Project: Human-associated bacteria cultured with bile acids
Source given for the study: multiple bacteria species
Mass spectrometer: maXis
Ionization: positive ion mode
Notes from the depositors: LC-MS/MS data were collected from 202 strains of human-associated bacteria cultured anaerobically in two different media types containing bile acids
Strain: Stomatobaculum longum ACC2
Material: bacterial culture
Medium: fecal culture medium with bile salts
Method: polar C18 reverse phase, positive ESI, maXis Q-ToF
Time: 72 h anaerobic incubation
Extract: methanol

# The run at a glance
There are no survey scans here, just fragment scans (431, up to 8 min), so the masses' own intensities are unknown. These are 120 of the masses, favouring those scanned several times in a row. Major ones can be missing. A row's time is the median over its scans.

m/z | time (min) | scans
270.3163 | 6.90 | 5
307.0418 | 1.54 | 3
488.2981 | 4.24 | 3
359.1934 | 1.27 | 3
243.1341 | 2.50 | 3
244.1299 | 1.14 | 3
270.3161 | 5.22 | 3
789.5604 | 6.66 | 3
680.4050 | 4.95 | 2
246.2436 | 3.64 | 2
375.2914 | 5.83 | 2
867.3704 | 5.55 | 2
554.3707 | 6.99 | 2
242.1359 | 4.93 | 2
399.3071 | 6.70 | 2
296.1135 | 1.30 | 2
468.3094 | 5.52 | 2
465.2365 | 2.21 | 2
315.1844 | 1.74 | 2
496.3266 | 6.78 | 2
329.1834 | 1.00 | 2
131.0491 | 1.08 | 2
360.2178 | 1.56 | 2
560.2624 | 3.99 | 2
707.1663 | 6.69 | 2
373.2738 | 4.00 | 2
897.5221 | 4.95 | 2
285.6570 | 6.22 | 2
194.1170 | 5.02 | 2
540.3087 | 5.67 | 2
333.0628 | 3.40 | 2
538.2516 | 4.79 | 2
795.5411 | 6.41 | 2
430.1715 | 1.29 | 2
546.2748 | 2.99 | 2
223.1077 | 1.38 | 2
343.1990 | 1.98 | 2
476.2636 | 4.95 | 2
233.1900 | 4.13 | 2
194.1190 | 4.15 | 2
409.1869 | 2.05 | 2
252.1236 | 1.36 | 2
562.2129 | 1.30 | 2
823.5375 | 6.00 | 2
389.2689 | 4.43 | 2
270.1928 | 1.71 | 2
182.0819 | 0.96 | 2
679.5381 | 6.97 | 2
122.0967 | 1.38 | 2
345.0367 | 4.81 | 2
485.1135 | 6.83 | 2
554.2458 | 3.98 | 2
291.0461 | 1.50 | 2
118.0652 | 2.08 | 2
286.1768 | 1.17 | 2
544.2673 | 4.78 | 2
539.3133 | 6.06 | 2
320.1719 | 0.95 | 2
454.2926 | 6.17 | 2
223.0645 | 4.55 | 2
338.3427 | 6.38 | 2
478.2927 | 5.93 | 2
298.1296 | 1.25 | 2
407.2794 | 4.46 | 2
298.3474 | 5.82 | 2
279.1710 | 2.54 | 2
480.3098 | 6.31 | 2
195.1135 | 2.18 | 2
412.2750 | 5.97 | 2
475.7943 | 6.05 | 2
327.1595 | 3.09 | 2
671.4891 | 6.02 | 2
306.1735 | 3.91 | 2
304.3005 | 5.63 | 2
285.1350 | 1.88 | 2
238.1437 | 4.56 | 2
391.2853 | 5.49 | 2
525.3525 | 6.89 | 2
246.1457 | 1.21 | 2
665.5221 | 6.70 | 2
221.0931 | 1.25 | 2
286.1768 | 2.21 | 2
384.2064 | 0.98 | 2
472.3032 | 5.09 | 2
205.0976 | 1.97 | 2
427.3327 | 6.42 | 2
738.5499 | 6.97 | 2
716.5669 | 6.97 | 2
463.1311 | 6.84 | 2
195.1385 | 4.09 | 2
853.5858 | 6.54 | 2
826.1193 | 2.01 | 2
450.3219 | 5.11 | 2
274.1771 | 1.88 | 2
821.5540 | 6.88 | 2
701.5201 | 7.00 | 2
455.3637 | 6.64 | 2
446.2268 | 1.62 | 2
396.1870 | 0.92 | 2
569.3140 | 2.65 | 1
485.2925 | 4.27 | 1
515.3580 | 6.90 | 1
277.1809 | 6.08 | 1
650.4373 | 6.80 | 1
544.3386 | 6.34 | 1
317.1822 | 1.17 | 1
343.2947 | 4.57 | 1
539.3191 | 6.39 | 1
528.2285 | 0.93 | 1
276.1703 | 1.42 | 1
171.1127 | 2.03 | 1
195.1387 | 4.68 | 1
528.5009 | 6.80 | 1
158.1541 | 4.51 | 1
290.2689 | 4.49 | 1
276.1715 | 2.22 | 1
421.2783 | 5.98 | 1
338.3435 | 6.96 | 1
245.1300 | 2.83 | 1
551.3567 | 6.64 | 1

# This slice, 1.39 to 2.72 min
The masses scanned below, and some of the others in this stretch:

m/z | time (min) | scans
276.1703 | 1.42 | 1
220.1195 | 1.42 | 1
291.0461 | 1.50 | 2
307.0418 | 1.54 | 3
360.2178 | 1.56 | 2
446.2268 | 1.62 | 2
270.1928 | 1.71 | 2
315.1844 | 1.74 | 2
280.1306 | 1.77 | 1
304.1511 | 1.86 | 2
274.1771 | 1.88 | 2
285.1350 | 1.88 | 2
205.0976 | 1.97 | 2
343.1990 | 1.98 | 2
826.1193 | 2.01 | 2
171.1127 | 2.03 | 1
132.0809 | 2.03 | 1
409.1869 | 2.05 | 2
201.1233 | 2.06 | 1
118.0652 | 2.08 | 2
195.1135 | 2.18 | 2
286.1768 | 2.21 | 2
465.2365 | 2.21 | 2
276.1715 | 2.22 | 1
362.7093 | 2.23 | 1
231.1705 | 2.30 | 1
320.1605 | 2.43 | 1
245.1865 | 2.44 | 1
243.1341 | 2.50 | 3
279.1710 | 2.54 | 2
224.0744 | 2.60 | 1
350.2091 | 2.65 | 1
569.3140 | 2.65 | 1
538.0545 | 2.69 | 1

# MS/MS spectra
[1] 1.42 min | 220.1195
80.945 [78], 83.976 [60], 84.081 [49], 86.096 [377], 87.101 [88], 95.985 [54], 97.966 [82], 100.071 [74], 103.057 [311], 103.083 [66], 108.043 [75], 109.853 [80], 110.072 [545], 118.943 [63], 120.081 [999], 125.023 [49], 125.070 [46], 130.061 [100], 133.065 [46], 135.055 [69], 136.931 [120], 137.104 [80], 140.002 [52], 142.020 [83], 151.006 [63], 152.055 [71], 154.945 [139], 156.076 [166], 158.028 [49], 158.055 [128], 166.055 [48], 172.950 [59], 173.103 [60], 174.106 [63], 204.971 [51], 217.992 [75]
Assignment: Ion C9H18NO5+, likely [M+H]+ of C9H17NO5; structure open. This scan alone may not settle the call.
Peak formulas, by exact mass: 84.081 C5H10N+ | 86.096 C5H12N+ | 120.081 C8H10N+ | 125.023 C6H5O3+ | 152.055 C4H10NO5+

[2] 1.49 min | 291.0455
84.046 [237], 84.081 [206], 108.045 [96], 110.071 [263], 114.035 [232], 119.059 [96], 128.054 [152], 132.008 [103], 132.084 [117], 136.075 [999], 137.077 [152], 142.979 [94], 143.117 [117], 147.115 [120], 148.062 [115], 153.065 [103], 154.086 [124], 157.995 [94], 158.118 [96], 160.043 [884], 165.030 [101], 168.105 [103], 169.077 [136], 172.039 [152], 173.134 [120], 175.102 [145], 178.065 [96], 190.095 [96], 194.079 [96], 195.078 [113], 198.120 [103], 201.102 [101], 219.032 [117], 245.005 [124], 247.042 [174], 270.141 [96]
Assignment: Ion C10H15N2O4S2+, likely [M+H]+ of C10H14N2O4S2; structure open. This scan alone may not settle the call.
Structure candidates for C10H14N2O4S2 [M+H]+, most likely first: CC1(C)SC2C(NC(=O)CS)C(=O)N2C1C(=O)O (0.13) | Cc1[nH]c(=O)sc1S(=O)(=O)N1CCCCC1C=O (0.03) | none of these (0.84)
Peak formulas, by exact mass: 84.081 C5H10N+ | 108.045 C6H6NO+ | 136.075 C8H10NO+ | 142.979 C5H3O3S+ | 143.117 C7H15N2O+ | 153.065 C7H9N2O2+ | 154.086 C8H12NO2+ | 160.043 C6H10NO2S+ | 172.039 C10H6NO2+ | 245.005 C8H9N2O3S2+

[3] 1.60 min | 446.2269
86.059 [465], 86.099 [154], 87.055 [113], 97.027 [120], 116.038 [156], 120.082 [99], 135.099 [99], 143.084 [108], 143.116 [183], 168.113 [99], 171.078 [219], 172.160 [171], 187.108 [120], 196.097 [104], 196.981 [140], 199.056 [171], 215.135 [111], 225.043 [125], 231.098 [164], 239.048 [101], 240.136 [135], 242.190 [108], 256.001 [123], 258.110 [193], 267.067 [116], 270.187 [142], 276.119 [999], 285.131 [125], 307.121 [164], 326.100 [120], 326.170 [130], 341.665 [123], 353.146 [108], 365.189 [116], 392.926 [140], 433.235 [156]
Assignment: Ion formula probably C18H32N5O8+. This scan alone may not settle the call.
Peak formulas, by exact mass: 87.055 C3H7N2O+ | 97.027 C3H3N3O+• | 116.038 C7H4N2+• | 168.113 C8H14N3O+ | 187.108 C8H15N2O3+ | 196.097 C10H14NO3+ | 199.056 C4H11N2O7+ | 231.098 C9H15N2O5+ | 258.110 C12H18O6+• | 276.119 C10H18N3O6+ | 285.131 C12H19N3O5+• | 326.100 C15H18O8+• | 326.170 C15H24N3O5+

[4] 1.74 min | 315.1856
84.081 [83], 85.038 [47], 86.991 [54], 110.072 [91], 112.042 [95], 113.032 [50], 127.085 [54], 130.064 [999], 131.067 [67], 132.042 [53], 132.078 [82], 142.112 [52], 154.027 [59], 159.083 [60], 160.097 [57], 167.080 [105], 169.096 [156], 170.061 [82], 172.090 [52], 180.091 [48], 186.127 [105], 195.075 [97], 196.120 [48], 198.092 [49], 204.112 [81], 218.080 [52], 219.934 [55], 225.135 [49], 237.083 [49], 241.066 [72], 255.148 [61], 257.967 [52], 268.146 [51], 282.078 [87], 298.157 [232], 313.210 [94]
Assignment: Mass differences fit NH3 to 298.157. Small ions: 130.064 C9H8N+, 84.081 C5H10N+. Commonly read as 130.064 (indole methylene), though other structures fit. Tentative formulas, best first: C14H27N4O2S+, score 0.45. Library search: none.

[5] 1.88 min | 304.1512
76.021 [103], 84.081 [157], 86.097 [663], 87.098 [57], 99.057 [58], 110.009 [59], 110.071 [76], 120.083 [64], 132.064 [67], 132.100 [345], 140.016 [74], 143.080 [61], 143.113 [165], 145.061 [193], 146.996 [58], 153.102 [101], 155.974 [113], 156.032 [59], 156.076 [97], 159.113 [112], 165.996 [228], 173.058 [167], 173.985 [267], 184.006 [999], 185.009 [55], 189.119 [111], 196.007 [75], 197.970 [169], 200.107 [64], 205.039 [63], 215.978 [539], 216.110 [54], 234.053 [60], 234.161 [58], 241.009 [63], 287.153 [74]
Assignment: Ion formula C12H22N3O6+; adduct and structure open. This scan alone may not settle the call. Much of the strong signal is not assigned to this ion.

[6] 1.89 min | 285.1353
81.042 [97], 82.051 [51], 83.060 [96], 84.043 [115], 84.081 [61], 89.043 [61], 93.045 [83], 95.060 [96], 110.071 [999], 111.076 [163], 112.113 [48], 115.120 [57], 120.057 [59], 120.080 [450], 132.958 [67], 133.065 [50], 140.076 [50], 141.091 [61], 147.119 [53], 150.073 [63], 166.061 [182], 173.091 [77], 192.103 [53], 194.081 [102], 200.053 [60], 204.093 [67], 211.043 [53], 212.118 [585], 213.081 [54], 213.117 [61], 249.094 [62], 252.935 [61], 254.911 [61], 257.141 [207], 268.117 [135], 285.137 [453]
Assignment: Ion C15H17N4O2+, likely [M+H]+ of C15H16N4O2; structure open. Likely class: Carboxylic acids and derivatives.
Structure candidates for C15H16N4O2 [M+H]+, most likely first: CYCLO(-HIS-PHE), O=C1NC(Cc2cnc[nH]2)C(=O)NC1Cc1ccccc1 (0.44) | none of these (0.56)
Peak formulas, by exact mass: 83.060 C4H7N2+ | 84.043 C4H6NO+ | 84.081 C5H10N+ | 93.045 C5H5N2+ | 95.060 C5H7N2+ | 110.071 C5H8N3+ | 120.080 C8H10N+ | 133.065 C9H9O+ | 141.091 C8H13O2+ | 166.061 C7H8N3O2+ | 212.118 C13H14N3+ | 285.137 C15H17N4O2+ precursor

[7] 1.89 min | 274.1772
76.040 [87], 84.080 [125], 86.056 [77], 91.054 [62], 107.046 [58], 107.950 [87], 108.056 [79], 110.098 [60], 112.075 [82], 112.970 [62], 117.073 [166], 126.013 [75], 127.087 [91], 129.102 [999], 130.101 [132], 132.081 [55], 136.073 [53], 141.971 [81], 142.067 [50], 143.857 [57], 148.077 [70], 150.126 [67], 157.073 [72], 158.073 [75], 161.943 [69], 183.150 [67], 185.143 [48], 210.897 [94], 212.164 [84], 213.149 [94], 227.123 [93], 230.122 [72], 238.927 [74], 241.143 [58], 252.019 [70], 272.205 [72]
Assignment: Ion C12H24N3O4+, likely [M+H]+ of C12H23N3O4; structure open. This scan alone may not settle the call.
Structure candidates for C12H23N3O4 [M+H]+, most likely first: Gly-Val-Val, CC(C)C(NC(=O)C(NC(=O)CN)C(C)C)C(=O)O (0.13) | none of these (0.87)
Peak formulas, by exact mass: 76.040 C2H6NO2+ | 84.080 C5H10N+ | 91.054 C7H7+ | 107.046 C2H7N2O3+ | 108.056 C5H6N3+ | 112.075 C6H10NO+ | 127.087 C6H11N2O+ | 129.102 C6H13N2O+ | 132.081 C9H10N+

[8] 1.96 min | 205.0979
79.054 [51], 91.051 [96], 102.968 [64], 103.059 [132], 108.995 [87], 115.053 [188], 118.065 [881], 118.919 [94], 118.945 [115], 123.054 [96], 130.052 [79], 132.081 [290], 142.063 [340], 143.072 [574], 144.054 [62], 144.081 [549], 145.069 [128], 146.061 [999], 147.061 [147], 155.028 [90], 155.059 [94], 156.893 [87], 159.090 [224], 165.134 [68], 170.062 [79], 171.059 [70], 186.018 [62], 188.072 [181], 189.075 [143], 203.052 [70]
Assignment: Ion formula C11H13N2O2+; adduct and structure open. This scan alone may not settle the call.

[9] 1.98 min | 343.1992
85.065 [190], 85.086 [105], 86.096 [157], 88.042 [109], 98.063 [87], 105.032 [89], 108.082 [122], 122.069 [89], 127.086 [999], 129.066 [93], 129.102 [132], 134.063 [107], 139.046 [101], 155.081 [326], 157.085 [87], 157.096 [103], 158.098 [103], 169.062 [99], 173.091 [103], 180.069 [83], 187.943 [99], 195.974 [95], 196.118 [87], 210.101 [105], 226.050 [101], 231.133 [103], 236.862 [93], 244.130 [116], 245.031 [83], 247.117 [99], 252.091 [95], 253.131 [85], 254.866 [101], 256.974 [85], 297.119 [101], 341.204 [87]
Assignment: Ion formula probably C15H27N4O5+. This scan alone may not settle the call.
Peak formulas, by exact mass: 85.065 C5H9O+ | 86.096 C5H12N+ | 127.086 C6H11N2O+ | 129.066 C5H9N2O2+ | 129.102 C6H13N2O+ | 155.081 C7H11N2O2+ | 157.096 C7H13N2O2+ | 173.091 C7H13N2O3+ | 196.118 C7H18NO5+ | 210.101 C13H12N3+ | 231.133 C10H19N2O4+ | 247.117 C12H15N4O2+

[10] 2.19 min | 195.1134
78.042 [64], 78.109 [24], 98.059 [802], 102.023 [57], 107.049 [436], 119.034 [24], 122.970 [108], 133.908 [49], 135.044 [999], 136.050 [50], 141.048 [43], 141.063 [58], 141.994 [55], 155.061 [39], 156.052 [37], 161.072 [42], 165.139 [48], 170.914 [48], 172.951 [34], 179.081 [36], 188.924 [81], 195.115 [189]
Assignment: Ion formula C10H15N2O2+; adduct and structure open. This scan alone may not settle the call.
Peak formulas, by exact mass: 98.059 C5H8NO+ | 107.049 C7H7O+ | 135.044 C8H7O2+

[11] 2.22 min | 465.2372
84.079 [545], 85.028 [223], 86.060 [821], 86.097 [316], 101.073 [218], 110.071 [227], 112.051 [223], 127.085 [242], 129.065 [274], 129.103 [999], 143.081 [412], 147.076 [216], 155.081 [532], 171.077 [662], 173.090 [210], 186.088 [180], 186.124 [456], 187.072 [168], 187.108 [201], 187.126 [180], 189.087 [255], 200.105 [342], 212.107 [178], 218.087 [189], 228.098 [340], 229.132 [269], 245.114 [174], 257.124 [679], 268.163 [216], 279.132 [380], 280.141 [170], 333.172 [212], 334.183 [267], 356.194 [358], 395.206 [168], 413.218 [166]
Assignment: Small ions: 147.076 C5H11N2O3+, 143.081 C6H11N2O2+, 129.103 C6H13N2O+, 129.065 C5H9N2O2+, 86.060 C4H8NO+, 85.028 C4H5O2+. No confident formula. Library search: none.

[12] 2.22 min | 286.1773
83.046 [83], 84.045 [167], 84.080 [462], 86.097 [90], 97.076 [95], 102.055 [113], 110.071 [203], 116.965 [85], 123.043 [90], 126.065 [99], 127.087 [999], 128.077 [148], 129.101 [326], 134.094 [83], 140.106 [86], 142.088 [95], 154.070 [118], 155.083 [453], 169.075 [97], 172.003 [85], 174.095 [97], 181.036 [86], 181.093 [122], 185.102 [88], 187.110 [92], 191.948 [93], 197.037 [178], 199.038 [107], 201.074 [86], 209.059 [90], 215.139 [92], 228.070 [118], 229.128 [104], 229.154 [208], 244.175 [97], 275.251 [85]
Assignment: Ion C13H24N3O4+, likely [M+H]+ of C13H23N3O4; structure open. This scan alone may not settle the call.
Peak formulas, by exact mass: 84.045 C4H6NO+ | 84.080 C5H10N+ | 86.097 C5H12N+ | 97.076 C5H9N2+ | 102.055 C4H8NO2+ | 110.071 C5H8N3+ | 123.043 C7H7O2+ | 126.065 C5H8N3O+ | 127.087 C6H11N2O+ | 129.101 C6H13N2O+ | 169.075 C11H9N2+ | 215.139 C10H19N2O3+ | 229.154 C11H21N2O3+

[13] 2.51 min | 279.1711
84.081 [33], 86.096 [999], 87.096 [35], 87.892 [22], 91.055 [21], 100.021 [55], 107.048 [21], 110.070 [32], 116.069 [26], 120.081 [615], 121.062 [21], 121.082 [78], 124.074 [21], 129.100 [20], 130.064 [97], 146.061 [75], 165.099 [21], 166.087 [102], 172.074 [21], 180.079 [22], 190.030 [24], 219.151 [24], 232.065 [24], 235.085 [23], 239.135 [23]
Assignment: Ion C15H23N2O3+, likely [M+H]+ of C15H22N2O3; structure open. Likely class: Carboxylic acids and derivatives. This scan alone may not settle the call.
Structure candidates for C15H22N2O3 [M+H]+, most likely first: H-Leu-Phe-OH, CC(C)CC(N)C(=O)NC(Cc1ccccc1)C(=O)O (0.08) | H-Ile-Phe, CCC(C)C(N)C(=O)NC(Cc1ccccc1)C(=O)O (0.07) | none of these (0.85)
Peak formulas, by exact mass: 86.096 C5H12N+ | 120.081 C8H10N+ | 166.087 C9H12NO2+

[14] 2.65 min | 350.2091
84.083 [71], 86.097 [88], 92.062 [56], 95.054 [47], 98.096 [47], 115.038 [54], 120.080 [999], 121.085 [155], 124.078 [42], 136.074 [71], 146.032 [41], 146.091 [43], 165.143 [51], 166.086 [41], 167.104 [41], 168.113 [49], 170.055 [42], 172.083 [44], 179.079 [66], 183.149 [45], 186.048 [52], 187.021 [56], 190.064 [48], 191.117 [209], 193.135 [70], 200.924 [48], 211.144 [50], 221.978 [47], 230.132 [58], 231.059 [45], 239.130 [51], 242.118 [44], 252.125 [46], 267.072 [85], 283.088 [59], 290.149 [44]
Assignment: Ion C18H28N3O4+, likely [M+H]+ of C18H27N3O4; structure open.
Structure candidates for C18H27N3O4 [M+H]+, most likely first: Phe-Ala-Ile, CCC(C)C(NC(=O)C(C)NC(=O)C(N)Cc1ccccc1)C(=O)O (0.07) | Ala-Phe-Leu, CC(C)CC(NC(=O)C(Cc1ccccc1)NC(=O)C(C)N)C(=O)O (0.04) | none of these (0.89)
Peak formulas, by exact mass: 86.097 C5H12N+ | 98.096 C6H12N+ | 115.038 C5H7O3+ | 120.080 C8H10N+ | 146.091 C5H12N3O2+ | 166.086 C9H12NO2+ | 168.113 C8H14N3O+ | 170.055 C6H8N3O3+ | 183.149 C10H19N2O+ | 191.117 C11H15N2O+ | 211.144 C11H19N2O2+ | 242.118 C15H16NO2+ | 290.149 C15H20N3O3+

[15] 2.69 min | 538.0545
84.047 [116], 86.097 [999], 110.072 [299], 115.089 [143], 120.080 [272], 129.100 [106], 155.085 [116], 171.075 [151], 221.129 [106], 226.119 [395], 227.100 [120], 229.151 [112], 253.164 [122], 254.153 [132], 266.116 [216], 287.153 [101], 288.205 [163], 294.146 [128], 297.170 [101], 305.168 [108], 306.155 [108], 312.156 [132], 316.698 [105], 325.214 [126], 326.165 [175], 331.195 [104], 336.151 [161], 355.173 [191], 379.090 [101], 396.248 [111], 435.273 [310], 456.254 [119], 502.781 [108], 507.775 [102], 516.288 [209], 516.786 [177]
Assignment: Small ions: 155.085 C12H11+, 120.080 C8H10N+, 86.097 C5H12N+. Commonly read as 120.080 (phenylalanine immonium), 86.097 (leucine or isoleucine immonium), though other structures fit. No confident formula. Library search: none.

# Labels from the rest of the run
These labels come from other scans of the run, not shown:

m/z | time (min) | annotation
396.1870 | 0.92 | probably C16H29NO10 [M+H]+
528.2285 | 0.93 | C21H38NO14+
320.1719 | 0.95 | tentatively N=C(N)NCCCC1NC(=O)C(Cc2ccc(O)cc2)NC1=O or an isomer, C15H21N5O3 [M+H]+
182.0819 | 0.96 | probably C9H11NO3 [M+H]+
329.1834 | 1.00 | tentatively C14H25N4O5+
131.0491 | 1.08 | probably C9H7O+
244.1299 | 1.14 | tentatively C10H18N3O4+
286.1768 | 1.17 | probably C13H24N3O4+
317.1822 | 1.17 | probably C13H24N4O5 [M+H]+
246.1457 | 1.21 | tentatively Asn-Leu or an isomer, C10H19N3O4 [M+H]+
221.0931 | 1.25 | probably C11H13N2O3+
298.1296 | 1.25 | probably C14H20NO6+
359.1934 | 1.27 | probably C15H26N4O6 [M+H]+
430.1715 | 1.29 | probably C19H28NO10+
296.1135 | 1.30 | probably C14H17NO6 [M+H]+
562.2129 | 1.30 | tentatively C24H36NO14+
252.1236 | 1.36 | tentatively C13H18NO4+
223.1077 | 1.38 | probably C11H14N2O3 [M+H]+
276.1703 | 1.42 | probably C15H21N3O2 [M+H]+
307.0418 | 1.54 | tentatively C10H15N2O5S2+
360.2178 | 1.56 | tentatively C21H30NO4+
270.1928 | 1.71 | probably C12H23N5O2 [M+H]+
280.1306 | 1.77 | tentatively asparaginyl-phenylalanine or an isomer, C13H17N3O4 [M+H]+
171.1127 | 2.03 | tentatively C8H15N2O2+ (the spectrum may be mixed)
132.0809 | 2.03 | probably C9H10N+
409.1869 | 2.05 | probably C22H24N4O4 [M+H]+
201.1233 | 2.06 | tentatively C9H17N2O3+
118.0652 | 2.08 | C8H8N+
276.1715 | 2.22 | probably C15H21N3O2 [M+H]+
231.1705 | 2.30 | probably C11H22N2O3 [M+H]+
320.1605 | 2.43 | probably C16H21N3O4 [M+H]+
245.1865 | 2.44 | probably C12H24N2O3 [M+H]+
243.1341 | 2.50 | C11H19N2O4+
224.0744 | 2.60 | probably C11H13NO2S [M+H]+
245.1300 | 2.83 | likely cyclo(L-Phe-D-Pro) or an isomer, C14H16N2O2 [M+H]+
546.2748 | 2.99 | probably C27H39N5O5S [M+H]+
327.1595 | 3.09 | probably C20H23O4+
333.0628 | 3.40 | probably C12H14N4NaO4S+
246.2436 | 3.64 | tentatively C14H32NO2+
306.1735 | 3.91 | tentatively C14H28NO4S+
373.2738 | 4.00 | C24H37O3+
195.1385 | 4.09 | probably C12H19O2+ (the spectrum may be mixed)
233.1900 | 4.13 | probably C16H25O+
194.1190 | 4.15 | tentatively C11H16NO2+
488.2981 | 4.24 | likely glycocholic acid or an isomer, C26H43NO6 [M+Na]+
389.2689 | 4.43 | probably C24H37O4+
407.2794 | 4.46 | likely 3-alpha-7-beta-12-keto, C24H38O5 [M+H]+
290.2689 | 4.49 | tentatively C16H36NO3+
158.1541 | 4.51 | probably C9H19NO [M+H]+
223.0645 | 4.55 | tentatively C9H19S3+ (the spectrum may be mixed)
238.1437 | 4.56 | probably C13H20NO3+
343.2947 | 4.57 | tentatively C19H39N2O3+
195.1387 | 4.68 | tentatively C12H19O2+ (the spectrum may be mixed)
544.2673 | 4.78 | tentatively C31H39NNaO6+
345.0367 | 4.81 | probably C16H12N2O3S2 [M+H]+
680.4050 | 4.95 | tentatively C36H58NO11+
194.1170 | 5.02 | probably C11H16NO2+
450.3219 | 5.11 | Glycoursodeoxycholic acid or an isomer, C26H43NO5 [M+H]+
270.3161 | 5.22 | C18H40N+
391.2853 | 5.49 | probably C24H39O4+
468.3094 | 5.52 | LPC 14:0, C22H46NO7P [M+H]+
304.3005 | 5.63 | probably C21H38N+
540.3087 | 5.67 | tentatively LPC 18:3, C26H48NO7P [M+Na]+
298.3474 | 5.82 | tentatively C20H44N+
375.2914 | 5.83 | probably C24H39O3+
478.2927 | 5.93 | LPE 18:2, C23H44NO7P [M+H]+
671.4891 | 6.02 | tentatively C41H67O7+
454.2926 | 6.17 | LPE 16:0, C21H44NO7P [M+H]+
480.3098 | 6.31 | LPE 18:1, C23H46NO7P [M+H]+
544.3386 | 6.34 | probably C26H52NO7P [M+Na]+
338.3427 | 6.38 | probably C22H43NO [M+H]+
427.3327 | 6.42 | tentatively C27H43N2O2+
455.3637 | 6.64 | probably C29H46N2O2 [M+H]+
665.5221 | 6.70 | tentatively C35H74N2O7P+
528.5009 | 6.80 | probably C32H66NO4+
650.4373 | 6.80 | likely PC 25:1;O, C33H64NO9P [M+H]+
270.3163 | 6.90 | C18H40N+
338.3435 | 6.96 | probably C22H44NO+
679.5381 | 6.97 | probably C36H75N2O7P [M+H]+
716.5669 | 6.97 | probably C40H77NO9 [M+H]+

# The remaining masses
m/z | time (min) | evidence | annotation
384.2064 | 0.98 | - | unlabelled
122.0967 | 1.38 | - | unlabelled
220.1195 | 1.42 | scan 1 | probably C9H17NO5 [M+H]+
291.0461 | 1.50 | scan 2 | probably C10H14N2O4S2 [M+H]+
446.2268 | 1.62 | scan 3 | tentatively C18H32N5O8+
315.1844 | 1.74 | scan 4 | unlabelled
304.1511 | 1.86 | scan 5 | probably C12H22N3O6+ (the spectrum may be mixed)
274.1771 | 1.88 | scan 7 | probably C12H23N3O4 [M+H]+
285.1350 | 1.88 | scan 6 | probably C15H16N4O2 [M+H]+
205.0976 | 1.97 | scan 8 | probably C11H13N2O2+
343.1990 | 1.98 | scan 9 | tentatively C15H27N4O5+
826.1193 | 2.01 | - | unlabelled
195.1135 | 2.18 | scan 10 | probably C10H15N2O2+
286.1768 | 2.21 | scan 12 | probably C13H23N3O4 [M+H]+
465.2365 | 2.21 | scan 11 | unlabelled
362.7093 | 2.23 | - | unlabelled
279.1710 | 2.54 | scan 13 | probably C15H22N2O3 [M+H]+
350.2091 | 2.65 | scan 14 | probably C18H27N3O4 [M+H]+
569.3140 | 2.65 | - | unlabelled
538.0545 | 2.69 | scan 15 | unlabelled
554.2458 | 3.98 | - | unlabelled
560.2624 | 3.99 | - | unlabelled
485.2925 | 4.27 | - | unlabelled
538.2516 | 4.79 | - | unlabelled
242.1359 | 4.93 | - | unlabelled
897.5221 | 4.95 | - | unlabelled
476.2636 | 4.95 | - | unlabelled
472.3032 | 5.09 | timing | probably [M+Na]+ of the molecule that gives 450.3219 (Glycoursodeoxycholic acid or an isomer)
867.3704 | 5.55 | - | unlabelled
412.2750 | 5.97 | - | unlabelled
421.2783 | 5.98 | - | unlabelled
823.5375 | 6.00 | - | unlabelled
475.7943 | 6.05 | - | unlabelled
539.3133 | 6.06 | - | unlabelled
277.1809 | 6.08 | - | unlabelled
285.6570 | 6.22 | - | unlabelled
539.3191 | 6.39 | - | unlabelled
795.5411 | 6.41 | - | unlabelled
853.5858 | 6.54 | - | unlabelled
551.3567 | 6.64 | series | likely an ethoxylated polymer, one of a series with steps of C2H4O
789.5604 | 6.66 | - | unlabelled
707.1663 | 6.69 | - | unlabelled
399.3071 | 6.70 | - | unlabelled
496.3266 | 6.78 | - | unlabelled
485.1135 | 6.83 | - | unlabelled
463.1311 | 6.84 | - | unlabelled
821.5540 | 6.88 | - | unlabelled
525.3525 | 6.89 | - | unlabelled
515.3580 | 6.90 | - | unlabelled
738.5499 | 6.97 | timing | probably [M+Na]+ of the molecule that gives 716.5669 (C40H77NO9)
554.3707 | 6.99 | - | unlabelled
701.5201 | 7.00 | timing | probably [M+Na]+ of the molecule that gives 679.5381 (C36H75N2O7P)

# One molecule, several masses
- At 5.11 min, 2 masses probably come from one molecule, Glycoursodeoxycholic acid or an isomer (C26H43NO5): 450.3219 [M+H]+ and 472.3032 [M+Na]+.
- At 6.97 min, 2 masses probably come from one molecule, C36H75N2O7P: 679.5381 [M+H]+ and 701.5201 [M+Na]+.
- At 6.97 min, 2 masses probably come from one molecule, C40H77NO9: 716.5669 [M+H]+ and 738.5499 [M+Na]+.